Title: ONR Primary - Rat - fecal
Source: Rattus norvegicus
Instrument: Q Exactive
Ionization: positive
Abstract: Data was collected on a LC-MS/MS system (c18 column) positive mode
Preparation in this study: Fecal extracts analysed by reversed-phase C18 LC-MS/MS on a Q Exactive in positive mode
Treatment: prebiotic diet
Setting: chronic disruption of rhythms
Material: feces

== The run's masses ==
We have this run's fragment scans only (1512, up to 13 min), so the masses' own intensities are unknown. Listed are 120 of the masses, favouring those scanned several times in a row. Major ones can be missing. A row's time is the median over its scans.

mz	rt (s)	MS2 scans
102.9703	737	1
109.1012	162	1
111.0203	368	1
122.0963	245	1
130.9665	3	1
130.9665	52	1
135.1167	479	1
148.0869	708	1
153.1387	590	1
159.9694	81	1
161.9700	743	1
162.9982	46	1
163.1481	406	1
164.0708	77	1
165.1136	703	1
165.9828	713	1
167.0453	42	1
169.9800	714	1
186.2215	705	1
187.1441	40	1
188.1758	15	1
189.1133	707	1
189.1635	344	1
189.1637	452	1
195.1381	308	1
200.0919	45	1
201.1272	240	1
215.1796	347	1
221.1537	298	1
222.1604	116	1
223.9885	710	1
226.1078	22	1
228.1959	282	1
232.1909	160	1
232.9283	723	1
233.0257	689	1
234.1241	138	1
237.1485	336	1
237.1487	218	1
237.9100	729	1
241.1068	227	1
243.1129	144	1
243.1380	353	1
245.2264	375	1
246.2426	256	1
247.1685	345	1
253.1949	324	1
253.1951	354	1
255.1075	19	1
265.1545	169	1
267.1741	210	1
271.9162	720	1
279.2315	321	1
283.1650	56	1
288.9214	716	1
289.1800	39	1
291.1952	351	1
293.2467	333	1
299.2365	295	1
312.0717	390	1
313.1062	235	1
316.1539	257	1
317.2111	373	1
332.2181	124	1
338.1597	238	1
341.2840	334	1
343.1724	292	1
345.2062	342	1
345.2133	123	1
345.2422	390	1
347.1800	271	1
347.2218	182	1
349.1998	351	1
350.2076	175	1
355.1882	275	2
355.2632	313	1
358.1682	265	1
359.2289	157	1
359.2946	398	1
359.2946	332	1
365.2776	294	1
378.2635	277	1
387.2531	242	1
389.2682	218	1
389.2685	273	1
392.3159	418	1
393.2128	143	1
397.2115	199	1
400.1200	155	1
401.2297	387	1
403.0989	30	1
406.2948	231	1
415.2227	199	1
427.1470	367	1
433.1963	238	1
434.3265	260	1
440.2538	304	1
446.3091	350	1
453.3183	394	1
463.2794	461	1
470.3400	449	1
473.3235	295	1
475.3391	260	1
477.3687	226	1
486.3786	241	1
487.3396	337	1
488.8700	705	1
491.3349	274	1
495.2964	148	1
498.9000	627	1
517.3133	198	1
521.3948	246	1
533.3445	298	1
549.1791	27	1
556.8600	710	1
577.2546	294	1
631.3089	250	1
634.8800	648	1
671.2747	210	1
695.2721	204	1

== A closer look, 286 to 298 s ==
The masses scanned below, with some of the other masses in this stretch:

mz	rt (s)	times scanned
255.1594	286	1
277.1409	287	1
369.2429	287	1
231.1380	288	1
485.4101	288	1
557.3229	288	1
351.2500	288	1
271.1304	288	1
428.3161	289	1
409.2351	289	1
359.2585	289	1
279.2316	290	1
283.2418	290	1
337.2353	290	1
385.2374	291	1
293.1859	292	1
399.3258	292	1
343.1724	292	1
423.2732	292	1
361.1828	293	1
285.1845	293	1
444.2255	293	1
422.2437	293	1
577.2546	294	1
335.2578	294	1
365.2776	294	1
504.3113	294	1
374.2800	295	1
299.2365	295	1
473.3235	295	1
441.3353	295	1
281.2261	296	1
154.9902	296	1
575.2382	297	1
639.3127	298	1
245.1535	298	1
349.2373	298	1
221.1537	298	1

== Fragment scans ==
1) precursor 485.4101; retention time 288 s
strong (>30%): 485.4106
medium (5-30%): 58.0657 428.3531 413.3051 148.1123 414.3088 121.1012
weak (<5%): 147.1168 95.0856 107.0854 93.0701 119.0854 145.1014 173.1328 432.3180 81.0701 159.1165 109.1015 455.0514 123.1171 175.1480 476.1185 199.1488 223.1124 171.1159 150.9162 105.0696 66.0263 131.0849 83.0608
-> Ion formula probably C31H53N2O2+.

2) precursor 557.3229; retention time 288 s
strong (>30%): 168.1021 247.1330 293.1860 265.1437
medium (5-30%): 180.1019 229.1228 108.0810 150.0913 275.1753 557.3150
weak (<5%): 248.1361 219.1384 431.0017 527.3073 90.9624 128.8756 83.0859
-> Ranked ion formulas (unconfirmed): C31H45N2O7+, score 0.17. Low-mass fragments fit 108.0810 C7H10N+.

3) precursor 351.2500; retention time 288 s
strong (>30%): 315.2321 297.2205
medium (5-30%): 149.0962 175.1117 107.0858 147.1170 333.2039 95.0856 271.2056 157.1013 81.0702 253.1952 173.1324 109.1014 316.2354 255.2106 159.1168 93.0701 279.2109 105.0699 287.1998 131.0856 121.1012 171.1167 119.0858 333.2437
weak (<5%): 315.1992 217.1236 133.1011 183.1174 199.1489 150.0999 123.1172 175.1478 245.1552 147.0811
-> Low-mass fragments fit 149.0962 C10H13O+, 147.1170 C11H15+, 107.0858 C8H11+, 95.0856 C7H11+, 81.0702 C6H9+.

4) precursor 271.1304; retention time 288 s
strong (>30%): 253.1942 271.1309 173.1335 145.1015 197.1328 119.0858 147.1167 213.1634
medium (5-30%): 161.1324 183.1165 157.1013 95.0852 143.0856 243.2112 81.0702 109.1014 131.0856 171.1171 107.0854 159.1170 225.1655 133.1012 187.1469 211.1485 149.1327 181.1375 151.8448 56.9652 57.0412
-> Ion formula probably C15H20NaO3+. This scan alone may not settle the call.

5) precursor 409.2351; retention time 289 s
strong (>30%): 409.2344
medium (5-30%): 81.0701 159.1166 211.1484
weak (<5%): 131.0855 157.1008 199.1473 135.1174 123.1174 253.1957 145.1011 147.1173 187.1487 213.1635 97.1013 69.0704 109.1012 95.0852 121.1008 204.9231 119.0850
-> Ion formula probably C24H34NaO4+. This scan alone may not settle the call.
Ranked candidates for C24H34O4 [M+Na]+: 12alpha-hydroxy-3-oxochola-4,6-dien-24-oate, CC(CCC(=O)O)C1CCC2C3C=CC4=CC(=O)CCC4(C)C3CC(O)C12C, p=14%; Algestone acetonide, CC(=O)C12OC(C)(C)OC1CC1C3CCC4=CC(=O)CCC4(C)C3CCC12C, p=3%; something else, p=83%

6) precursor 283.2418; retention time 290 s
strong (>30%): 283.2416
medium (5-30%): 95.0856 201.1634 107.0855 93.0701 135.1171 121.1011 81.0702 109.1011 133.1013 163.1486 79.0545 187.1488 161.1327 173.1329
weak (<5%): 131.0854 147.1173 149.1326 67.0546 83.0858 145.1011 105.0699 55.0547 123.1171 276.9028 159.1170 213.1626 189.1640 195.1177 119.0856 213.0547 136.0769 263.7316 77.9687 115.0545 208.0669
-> Ion formula probably C21H31+.
Ranked candidates for C21H34O2 [M+H-2H2O]+: C=CC1CCC2C3C(O)CC4CC(O)CCC4(C)C3CCC12C, p=12%; 3alpha-hydroxy-5alpha-pregnan-20-one, CC(=O)C1CCC2C3CCC4CC(O)CCC4(C)C3CCC12C, p=3%; something else, p=85%

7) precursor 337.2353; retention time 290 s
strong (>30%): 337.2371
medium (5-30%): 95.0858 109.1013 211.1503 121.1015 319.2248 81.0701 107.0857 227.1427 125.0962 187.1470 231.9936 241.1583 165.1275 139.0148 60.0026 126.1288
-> Assigned product ions: 319.2248 C18H32NaO3+, 121.1015 C9H13+, 109.1013 C8H13+, 95.0858 C7H11+. Ion formula probably C18H34NaO4+.
Ranked candidates for C18H34O4 [M+Na]+: 18-hydroxy-(9,10)-epoxy-octadecanoate, O=C(O)CCCCCCCC1OC1CCCCCCCCO, p=29%; something else, p=71%

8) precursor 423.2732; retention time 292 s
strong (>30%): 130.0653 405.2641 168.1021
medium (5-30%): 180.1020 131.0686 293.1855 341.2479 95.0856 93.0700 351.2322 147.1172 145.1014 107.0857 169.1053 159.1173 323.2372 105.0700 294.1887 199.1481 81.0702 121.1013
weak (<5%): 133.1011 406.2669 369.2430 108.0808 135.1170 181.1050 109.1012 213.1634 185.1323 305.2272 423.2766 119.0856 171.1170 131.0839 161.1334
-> Composition C24H39O6+; not identified further. This scan alone may not settle the call. Some main peaks are unassigned, so the spectrum may be mixed.

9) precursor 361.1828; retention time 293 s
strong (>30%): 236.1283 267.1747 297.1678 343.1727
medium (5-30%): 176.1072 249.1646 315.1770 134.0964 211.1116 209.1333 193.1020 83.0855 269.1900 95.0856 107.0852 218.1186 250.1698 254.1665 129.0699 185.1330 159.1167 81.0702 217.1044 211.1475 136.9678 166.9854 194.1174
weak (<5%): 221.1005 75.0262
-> Losses from the precursor: H2O to 343.1727, CH2O2 to 315.1770, CH2O2 + H2O to 297.1678. Low-mass fragments fit 134.0964 C9H12N+, 129.0699 C10H9+, 107.0852 C8H11+, 95.0856 C7H11+, 83.0855 C6H11+.

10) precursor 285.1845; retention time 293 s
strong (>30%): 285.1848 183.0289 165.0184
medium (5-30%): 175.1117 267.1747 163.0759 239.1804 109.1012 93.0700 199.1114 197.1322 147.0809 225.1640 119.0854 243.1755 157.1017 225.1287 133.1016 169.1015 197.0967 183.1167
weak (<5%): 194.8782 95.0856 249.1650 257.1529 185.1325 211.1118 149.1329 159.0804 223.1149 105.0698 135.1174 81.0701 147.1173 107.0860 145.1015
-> Composition C19H25O2+; not identified further.
Ranked candidates for C19H26O3 [M+H-H2O]+: formestane, CC12CCC3C(CCC4=C(O)C(=O)CCC43C)C1CCC2=O, p=15%; something else, p=85%

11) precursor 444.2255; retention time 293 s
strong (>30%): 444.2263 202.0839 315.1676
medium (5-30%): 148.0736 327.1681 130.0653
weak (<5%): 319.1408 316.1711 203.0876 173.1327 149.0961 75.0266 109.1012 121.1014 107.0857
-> Ion formula probably C25H31N3NaO3+. Class: Indoles and derivatives.

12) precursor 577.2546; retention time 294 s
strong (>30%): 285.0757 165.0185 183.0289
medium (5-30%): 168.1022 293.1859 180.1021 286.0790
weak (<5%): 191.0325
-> Ranked ion formulas (unconfirmed): C32H37N2O8+, score 0.20.

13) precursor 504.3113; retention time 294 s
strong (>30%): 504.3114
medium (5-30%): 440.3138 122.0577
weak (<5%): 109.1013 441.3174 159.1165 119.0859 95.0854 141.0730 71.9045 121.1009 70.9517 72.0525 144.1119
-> Ion formula probably C27H47NNaO4S+. This ion alone may not settle the call.

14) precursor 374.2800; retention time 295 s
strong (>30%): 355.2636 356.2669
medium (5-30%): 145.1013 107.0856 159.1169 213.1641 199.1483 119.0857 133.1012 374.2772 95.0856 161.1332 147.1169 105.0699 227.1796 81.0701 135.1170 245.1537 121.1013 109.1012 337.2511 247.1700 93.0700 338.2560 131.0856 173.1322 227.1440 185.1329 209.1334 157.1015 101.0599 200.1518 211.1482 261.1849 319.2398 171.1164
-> Low-mass fragments fit 159.1169 C12H15+, 145.1013 C11H13+, 133.1012 C10H13+, 119.0857 C9H11+, 107.0856 C8H11+.

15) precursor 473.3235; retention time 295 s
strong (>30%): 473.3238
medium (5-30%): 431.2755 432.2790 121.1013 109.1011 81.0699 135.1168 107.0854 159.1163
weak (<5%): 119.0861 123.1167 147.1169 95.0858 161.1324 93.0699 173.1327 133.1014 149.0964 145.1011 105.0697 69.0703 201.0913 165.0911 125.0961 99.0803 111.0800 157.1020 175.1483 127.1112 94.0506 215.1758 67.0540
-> Low-mass fragments fit 135.1168 C10H15+, 121.1013 C9H13+, 109.1011 C8H13+, 107.0854 C8H11+, 81.0699 C6H9+.

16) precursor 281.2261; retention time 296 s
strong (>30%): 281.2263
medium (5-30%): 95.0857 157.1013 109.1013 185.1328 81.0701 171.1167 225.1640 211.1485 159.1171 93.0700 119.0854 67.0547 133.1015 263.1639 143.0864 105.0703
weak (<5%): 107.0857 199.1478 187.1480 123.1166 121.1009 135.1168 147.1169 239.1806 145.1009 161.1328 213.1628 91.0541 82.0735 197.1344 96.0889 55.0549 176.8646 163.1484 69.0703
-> Ion formula probably C21H29+.

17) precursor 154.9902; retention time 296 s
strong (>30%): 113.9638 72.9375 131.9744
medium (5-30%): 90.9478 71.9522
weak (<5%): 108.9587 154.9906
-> Reads as inorganic or metal-containing ion.

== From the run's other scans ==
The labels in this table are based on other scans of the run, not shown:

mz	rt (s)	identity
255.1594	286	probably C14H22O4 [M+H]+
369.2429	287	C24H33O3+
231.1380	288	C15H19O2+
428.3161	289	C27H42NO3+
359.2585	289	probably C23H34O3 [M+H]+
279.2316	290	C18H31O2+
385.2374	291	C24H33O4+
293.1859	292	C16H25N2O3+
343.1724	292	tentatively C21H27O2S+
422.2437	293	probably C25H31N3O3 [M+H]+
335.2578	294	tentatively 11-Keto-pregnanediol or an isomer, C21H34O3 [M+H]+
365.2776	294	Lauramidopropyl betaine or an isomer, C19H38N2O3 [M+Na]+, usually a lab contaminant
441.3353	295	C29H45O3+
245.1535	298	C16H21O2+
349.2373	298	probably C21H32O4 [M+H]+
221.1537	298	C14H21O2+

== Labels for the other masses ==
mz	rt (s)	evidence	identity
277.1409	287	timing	probably [M+Na]+ of the molecule that gives 255.1594 (C14H22O4)
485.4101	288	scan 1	tentatively C31H53N2O2+
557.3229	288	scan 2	unknown
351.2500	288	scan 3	unknown
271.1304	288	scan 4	tentatively C15H20NaO3+
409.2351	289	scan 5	tentatively C24H34NaO4+
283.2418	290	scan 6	tentatively C21H31+
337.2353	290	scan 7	tentatively C18H34NaO4+
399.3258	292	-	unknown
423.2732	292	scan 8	probably C24H39O6+ (the spectrum may be mixed)
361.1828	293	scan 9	unknown
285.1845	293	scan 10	C19H25O2+
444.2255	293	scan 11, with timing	probably [M+Na]+ of the molecule that gives 422.2437 (C25H31N3O3)
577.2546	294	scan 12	unknown
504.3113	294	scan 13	tentatively C27H47NNaO4S+
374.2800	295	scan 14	unknown
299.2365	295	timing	probably [M+H-2H2O]+ of the molecule that gives 335.2578 (tentatively 11-Keto-pregnanediol or an isomer)
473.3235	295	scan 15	unknown
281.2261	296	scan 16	tentatively C21H29+
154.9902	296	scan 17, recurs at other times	probably an inorganic or metal-containing ion (perhaps background, or a peak's tail)
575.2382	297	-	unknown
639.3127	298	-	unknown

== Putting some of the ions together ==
- At 286 s, 2 masses probably come from one molecule, C14H22O4: 255.1594 [M+H]+ and 277.1409 [M+Na]+.
- At 293 s, 2 masses probably come from one molecule, C25H31N3O3: 422.2437 [M+H]+ and 444.2255 [M+Na]+.
- At 294 s, 2 masses probably come from one molecule, tentatively 11-Keto-pregnanediol or an isomer (C21H34O3): 335.2578 [M+H]+ and 299.2365 [M+H-2H2O]+.